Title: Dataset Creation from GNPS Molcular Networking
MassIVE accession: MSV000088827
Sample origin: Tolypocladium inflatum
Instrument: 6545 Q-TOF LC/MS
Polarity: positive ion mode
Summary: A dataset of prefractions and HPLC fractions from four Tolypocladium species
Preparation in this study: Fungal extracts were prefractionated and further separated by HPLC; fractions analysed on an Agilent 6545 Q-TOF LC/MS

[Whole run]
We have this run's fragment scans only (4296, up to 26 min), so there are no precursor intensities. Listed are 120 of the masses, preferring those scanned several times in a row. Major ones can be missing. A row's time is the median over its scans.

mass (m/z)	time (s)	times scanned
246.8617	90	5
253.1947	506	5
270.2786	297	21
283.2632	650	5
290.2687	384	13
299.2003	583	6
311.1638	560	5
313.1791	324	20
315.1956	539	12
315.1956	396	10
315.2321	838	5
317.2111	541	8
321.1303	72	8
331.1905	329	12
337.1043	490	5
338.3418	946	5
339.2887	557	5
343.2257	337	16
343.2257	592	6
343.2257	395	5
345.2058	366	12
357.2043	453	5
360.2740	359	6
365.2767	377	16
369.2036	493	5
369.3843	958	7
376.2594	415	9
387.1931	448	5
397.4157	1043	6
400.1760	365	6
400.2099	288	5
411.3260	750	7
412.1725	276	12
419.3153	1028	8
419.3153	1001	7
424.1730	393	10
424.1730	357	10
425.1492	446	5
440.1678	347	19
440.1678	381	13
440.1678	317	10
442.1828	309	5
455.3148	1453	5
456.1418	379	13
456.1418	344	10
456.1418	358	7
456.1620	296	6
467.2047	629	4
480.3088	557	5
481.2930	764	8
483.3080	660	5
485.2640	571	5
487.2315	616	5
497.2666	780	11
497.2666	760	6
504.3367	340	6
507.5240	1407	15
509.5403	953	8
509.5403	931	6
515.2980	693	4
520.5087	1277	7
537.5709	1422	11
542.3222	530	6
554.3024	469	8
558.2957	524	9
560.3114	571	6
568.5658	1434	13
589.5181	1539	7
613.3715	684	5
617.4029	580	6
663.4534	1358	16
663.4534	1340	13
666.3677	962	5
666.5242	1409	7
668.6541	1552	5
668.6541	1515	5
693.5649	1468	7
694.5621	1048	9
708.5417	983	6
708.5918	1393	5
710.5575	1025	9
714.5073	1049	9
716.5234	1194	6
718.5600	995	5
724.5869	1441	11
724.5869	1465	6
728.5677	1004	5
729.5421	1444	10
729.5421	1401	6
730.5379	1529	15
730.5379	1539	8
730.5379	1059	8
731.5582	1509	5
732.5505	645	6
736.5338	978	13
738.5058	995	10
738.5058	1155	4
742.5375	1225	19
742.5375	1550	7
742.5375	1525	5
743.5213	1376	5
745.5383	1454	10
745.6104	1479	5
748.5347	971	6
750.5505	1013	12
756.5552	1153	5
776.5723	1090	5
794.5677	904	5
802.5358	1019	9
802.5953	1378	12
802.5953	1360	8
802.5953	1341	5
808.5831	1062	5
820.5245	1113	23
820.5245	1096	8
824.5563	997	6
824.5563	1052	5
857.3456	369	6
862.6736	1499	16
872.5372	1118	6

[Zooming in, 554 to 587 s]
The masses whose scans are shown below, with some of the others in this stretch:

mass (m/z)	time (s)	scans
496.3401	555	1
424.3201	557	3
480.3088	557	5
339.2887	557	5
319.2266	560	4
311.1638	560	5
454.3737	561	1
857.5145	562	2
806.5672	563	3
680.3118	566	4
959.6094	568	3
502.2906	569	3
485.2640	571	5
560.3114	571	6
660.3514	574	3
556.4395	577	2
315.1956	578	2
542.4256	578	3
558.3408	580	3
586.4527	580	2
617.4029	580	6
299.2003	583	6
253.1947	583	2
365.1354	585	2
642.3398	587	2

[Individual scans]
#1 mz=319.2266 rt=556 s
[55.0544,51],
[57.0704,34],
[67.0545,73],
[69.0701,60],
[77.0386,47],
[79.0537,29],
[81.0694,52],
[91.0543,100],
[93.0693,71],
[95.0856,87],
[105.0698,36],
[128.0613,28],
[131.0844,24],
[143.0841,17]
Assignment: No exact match. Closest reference: Oxandrolone, CC12COC(=O)CC1CCC1C2CCC2(C)C1CCC2(C)O ([M+H]+ 307.2268), shifted by +12.0000 (+C). Ion C20H31O3+, neutral C20H30O3. Treat the relationship as a lead only.
Peak assignments:
- 55.0544: C4H7+
- 57.0704: C4H9+
- 67.0545: C5H7+
- 69.0701: C5H9+
- 77.0386: C6H5+
- 79.0537: C6H7+
- 81.0694: C6H9+
- 91.0543: C7H7+
- 93.0693: C7H9+
- 95.0856: C7H11+
- 105.0698: C8H9+
- 128.0613: C10H8+•

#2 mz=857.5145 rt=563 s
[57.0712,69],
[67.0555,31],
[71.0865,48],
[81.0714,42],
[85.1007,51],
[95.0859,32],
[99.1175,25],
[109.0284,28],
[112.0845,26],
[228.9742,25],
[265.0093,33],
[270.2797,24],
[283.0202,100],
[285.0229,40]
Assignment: Tentative composition C43H79NaO13P+.

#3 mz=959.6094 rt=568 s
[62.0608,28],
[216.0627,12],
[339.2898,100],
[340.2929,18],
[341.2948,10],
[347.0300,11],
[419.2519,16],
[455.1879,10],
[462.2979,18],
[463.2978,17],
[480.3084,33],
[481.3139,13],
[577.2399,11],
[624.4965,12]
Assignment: Tentatively the lipid LPE 18:1 (C23H46NO7P, [2M+H]+). Another ion of the same compound would help confirm this.
Peak assignments:
- 62.0608: C2H8NO+
- 216.0627: C5H15NO6P+
- 339.2898: C21H39O3+
- 419.2519: C16H40N2O8P+
- 462.2979: C23H45NO6P+
- 463.2978: C27H44O4P+
- 480.3084: C23H47NO7P+
- 624.4965: C33H71NO7P+

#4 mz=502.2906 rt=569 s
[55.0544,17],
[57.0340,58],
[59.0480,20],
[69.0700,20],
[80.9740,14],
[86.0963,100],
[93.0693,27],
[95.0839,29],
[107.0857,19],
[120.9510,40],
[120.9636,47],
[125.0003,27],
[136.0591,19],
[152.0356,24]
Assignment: Comes out with scan 3, and together they fit one molecule, C23H46NO7P, as [2M+H]+ there and [M+Na]+ here. Tentatively the lipid LPE 18:1 (C23H46NO7P, [M+Na]+). This scan alone may not settle the call.
Peak assignments:
- 55.0544: C4H7+
- 57.0340: C3H5O+
- 69.0700: C5H9+
- 80.9740: H2O3P+
- 86.0963: C5H12N+
- 93.0693: C7H9+
- 107.0857: C8H11+

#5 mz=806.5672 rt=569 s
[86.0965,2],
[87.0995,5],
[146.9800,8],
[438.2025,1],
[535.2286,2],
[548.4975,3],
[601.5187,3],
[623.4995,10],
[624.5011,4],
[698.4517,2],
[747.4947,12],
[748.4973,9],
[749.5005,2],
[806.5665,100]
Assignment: Probably PC 36:3, C44H82NO8P, as [M+Na]+.

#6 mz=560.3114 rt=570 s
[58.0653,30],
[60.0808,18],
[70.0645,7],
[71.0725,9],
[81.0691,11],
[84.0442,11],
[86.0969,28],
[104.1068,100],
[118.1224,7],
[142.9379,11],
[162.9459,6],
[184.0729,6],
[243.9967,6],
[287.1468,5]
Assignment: Probably LPC 18:1, C26H52NO7P, as [M+K]+. This scan alone may not settle the call.
Peak assignments:
- 58.0653: C3H8N+
- 60.0808: C3H10N+
- 70.0645: C4H8N+
- 81.0691: C6H9+
- 84.0442: C4H6NO+
- 86.0969: C5H12N+
- 104.1068: C5H14NO+
- 118.1224: C6H16NO+

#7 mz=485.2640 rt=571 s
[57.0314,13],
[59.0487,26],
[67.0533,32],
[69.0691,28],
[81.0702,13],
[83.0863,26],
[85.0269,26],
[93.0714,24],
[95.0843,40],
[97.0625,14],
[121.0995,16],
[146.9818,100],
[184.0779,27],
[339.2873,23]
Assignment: Tentative composition C23H43NaO7P+.
Peak assignments:
- 59.0487: C3H7O+
- 67.0533: C5H7+
- 69.0691: C5H9+
- 81.0702: C6H9+
- 83.0863: C6H11+
- 85.0269: C2H6NaO2+
- 97.0625: C4H10NaO+
- 146.9818: C2H5NaO4P+
- 339.2873: C19H40NaO3+

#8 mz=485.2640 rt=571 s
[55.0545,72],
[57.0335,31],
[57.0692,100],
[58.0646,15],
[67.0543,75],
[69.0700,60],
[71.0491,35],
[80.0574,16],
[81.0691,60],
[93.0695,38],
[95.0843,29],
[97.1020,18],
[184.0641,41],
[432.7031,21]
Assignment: Composition C23H43NaO7P+; not identified further. Another ion of the same compound would help confirm this.
Peak assignments:
- 55.0545: C4H7+
- 57.0335: C3H5O+
- 57.0692: C4H9+
- 67.0543: C5H7+
- 69.0700: C5H9+
- 71.0491: C4H7O+
- 81.0691: C6H9+
- 93.0695: C7H9+
- 97.1020: C7H13+

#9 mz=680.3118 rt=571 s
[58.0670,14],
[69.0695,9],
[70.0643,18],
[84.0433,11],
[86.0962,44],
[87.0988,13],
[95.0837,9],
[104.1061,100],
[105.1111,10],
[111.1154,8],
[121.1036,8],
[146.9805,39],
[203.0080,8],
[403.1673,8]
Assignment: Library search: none. No formula scored well. Fragments with one fitting formula: 86.0962 C5H12N+, 69.0695 C5H9+. Possible markers: 86.0962 (leucine or isoleucine immonium).

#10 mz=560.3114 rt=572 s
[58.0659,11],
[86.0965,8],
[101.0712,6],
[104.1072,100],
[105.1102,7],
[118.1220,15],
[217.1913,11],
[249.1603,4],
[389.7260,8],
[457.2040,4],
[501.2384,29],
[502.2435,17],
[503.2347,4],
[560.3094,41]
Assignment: Tentatively the lipid LPC 18:1 (C26H52NO7P, [M+K]+).
Peak assignments:
- 58.0659: C3H8N+
- 86.0965: C5H12N+
- 104.1072: C5H14NO+
- 118.1220: C6H16NO+
- 501.2384: C23H43KO7P+ (C3H9N lost)
- 560.3094: C26H52KNO7P+ precursor

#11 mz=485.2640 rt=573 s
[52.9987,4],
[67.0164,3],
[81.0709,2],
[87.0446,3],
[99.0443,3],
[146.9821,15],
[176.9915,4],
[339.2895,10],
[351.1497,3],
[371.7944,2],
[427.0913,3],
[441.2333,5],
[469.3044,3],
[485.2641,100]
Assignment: Tentatively the lipid LPA 20:2 (C23H43O7P, [M+Na]+).
Peak assignments:
- 67.0164: C2H4NaO+
- 87.0446: C4H7O2+
- 99.0443: C5H7O2+
- 146.9821: C2H5NaO4P+
- 176.9915: C3H7NaO5P+
- 339.2895: C21H39O3+
- 485.2641: C23H43NaO7P+ precursor

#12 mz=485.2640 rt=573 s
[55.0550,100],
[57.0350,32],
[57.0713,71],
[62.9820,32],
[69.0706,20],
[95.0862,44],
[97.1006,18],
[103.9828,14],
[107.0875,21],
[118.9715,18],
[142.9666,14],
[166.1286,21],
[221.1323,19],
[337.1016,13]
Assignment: Tentative composition C23H43NaO7P+. Another ion of the same compound would help confirm this.

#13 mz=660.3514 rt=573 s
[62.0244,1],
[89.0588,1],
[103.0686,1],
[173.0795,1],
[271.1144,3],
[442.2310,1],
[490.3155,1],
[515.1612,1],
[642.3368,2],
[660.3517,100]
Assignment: Tentative composition C37H51NNaO8+.
Peak assignments:
- 62.0244: CH4NO2+
- 271.1144: C11H20NaO6+
- 442.2310: C24H35NaO6+•
- 660.3517: C37H51NNaO8+ precursor
Candidates for C37H51NO8 [M+Na]+, with the chance of each:
- Voluhemin A, CC(C)=CC1OC2C(OC3CCC4(C)C(O)(CCC5CC6(O)c7c(CC8OC8(C)C)cccc7NC6(O)C54C)C34OC24)C(C)(C)O1 0.14
- other 0.86

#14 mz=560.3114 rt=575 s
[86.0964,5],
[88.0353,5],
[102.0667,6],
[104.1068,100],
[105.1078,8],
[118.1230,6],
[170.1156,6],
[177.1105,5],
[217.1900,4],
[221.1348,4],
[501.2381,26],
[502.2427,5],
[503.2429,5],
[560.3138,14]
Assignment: Probably LPC 18:1, C26H52NO7P, as [M+K]+.
Peak assignments:
- 86.0964: C5H12N+
- 104.1068: C5H14NO+
- 118.1230: C6H16NO+
- 501.2381: C23H43KO7P+ (C3H9N lost)
- 560.3138: C26H52KNO7P+ precursor

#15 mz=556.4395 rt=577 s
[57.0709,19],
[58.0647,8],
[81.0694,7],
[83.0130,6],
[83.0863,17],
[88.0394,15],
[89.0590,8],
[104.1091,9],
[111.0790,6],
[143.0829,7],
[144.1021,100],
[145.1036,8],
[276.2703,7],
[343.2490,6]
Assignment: Tentative composition C32H62NO4S+.
Peak assignments:
- 57.0709: C4H9+
- 58.0647: C3H8N+
- 81.0694: C6H9+
- 83.0130: C4H3O2+
- 83.0863: C6H11+
- 88.0394: C3H6NO2+
- 144.1021: C7H14NO2+

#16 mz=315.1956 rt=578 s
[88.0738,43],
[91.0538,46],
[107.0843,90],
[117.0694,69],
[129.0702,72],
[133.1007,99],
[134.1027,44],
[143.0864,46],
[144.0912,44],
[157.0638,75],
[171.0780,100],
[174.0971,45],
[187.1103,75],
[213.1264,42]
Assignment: Composition C20H27O3+; not identified further.

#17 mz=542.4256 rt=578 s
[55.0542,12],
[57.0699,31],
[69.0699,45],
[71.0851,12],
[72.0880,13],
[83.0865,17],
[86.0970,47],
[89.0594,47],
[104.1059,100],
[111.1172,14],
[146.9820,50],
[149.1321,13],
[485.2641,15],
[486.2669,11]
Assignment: Tentative composition C27H60NO9+. This scan alone may not settle the call.
Peak assignments:
- 55.0542: C4H7+
- 57.0699: C4H9+
- 69.0699: C5H9+
- 71.0851: C5H11+
- 83.0865: C6H11+
- 89.0594: C4H9O2+
- 111.1172: C8H15+
- 149.1321: C11H17+

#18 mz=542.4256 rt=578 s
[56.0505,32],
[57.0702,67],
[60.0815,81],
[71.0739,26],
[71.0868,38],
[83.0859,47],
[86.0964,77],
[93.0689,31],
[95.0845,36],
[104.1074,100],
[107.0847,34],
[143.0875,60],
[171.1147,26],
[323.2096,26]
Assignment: Tentative composition C27H60NO9+. This scan alone may not settle the call.
Peak assignments:
- 57.0702: C4H9+
- 83.0859: C6H11+
- 93.0689: C7H9+
- 107.0847: C8H11+

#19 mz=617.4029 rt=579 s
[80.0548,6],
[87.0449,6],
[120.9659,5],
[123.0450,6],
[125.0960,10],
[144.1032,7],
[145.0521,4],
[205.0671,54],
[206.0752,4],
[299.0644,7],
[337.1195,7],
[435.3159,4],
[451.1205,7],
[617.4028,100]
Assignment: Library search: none. No formula scored well. Fragments with one fitting formula: 125.0960 C8H13O+.

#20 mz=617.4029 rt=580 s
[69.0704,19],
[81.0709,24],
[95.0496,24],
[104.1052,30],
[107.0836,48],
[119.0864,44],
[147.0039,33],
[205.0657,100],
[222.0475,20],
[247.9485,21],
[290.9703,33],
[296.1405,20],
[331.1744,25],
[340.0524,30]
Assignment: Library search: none. No formula scored well. Fragments with one fitting formula: 95.0496 C6H7O+, 69.0704 C5H9+.

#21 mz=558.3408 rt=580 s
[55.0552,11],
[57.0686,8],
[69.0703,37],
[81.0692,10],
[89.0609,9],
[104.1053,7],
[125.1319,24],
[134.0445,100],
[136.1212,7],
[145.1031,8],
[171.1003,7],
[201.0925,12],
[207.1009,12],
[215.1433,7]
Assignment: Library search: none. No formula scored well. Fragments with one fitting formula: 69.0703 C5H9+.

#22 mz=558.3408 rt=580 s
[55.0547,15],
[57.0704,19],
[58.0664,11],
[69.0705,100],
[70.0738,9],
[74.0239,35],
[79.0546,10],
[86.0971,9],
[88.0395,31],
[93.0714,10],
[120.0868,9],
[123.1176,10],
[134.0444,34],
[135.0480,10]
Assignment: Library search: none. No formula scored well. Fragments with one fitting formula: 88.0395 C3H6NO2+, 79.0546 C6H7+, 74.0239 C2H4NO2+, 57.0704 C4H9+, 55.0547 C4H7+.

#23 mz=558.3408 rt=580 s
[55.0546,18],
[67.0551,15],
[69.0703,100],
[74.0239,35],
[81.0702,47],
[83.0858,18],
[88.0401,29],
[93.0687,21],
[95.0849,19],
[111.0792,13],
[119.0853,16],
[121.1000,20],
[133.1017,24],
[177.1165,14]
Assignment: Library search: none. No formula scored well. Fragments with one fitting formula: 119.0853 C9H11+, 83.0858 C6H11+, 81.0702 C6H9+, 74.0239 C2H4NO2+, 69.0703 C5H9+, 55.0546 C4H7+.

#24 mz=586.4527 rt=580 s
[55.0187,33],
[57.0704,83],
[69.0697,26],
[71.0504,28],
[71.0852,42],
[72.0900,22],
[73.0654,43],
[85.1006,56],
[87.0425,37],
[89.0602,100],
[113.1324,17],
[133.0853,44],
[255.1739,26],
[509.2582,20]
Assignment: Likely formula C29H60O10 ([M+NH4]+, ion C29H64NO10+).
Peak assignments:
- 55.0187: C3H3O+
- 57.0704: C4H9+
- 69.0697: C5H9+
- 71.0852: C5H11+
- 73.0654: C4H9O+
- 85.1006: C6H13+
- 89.0602: C4H9O2+
- 113.1324: C8H17+
- 133.0853: C6H13O3+
- 255.1739: C18H23O+
Candidates for C29H60O10 [M+NH4]+, with the chance of each:
- CCCCCCCCCCCOCCOCCOCCOCCOCCOCCOCCOCCOCCO 0.38
- other 0.62

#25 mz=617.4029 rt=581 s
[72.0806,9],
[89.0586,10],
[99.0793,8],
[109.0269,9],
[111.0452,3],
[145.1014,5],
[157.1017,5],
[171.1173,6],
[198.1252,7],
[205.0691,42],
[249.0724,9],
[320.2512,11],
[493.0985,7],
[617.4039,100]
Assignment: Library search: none. No formula scored well. Fragments with one fitting formula: 171.1173 C13H15+, 157.1017 C12H13+, 145.1014 C11H13+, 72.0806 C4H10N+.

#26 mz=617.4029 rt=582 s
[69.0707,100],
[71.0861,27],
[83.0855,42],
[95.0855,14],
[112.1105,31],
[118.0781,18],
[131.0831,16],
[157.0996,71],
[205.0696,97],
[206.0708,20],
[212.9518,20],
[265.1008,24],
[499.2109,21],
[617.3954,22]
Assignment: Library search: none. No formula scored well. Fragments with one fitting formula: 95.0855 C7H11+, 83.0855 C6H11+, 71.0861 C5H11+.

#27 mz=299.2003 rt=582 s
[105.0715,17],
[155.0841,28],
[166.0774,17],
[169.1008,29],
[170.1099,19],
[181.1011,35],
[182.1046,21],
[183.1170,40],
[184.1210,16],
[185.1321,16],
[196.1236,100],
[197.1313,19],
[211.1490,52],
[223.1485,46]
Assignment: Composition C20H27O2+; not identified further.
Peak assignments:
- 166.0774: C13H10+•
- 169.1008: C13H13+
- 170.1099: C13H14+•
- 181.1011: C14H13+
- 183.1170: C14H15+
- 185.1321: C14H17+
- 196.1236: C15H16+•
- 211.1490: C16H19+ (C4H8O2 lost)
- 223.1485: C17H19+ (C3H8O2 lost)

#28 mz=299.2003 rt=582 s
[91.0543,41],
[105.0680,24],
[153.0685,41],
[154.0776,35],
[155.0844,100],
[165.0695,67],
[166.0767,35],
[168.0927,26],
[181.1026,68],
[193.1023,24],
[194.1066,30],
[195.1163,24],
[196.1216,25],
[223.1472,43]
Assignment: Composition C20H27O2+; not identified further. This scan alone may not settle the call.

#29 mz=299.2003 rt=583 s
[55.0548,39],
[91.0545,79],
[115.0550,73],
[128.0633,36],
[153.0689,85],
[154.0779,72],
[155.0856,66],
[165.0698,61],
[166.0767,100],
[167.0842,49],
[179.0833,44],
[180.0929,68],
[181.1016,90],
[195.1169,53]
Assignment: Composition C20H27O2+; not identified further.
Peak assignments:
- 55.0548: C4H7+
- 91.0545: C7H7+
- 115.0550: C9H7+
- 153.0689: C12H9+
- 154.0779: C12H10+•
- 155.0856: C12H11+
- 166.0767: C13H10+•
- 180.0929: C14H12+•
- 181.1016: C14H13+
- 195.1169: C15H15+

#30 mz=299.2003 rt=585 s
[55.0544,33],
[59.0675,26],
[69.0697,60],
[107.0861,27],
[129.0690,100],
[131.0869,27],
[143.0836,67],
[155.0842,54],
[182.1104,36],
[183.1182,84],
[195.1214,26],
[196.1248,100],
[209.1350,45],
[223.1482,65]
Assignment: Tentative composition C20H27O2+.

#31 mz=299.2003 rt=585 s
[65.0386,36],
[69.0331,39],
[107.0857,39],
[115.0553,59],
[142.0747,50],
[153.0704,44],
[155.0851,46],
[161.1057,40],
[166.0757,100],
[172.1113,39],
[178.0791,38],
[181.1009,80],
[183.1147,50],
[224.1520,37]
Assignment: Composition C20H27O2+; not identified further. This scan alone may not settle the call.

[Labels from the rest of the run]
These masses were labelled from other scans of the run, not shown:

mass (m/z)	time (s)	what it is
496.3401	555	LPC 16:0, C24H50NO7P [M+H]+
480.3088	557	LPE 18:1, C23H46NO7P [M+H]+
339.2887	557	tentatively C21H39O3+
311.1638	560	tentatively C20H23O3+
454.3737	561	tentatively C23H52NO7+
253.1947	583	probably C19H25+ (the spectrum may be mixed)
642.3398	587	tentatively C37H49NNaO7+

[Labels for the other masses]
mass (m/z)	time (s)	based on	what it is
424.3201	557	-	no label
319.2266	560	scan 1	probably C20H30O3 [M+H]+
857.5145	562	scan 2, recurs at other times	tentatively C43H79NaO13P+ (perhaps background, or a peak's tail)
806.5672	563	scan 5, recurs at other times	likely PC 36:3, C44H82NO8P [M+Na]+ (perhaps background, or a peak's tail)
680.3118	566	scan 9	no label
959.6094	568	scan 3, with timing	probably [2M+H]+ of the molecule that gives 502.2906 (tentatively LPE 18:1)
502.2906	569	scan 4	tentatively LPE 18:1, C23H46NO7P [M+Na]+
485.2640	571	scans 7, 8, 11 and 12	tentatively LPA 20:2, C23H43O7P [M+Na]+
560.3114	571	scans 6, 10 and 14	likely LPC 18:1, C26H52NO7P [M+K]+
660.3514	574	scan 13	tentatively C37H51NNaO8+
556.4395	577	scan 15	tentatively C32H62NO4S+
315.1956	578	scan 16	probably C20H27O3+
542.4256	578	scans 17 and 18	tentatively C27H60NO9+
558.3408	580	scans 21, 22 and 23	no label
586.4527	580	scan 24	probably C29H60O10 [M+NH4]+
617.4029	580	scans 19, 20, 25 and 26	no label
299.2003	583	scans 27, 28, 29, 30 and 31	C20H27O2+
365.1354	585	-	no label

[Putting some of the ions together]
- At 569 s, 2 masses probably come from one molecule, tentatively LPE 18:1 (C23H46NO7P): 502.2906 [M+Na]+ and 959.6094 [2M+H]+.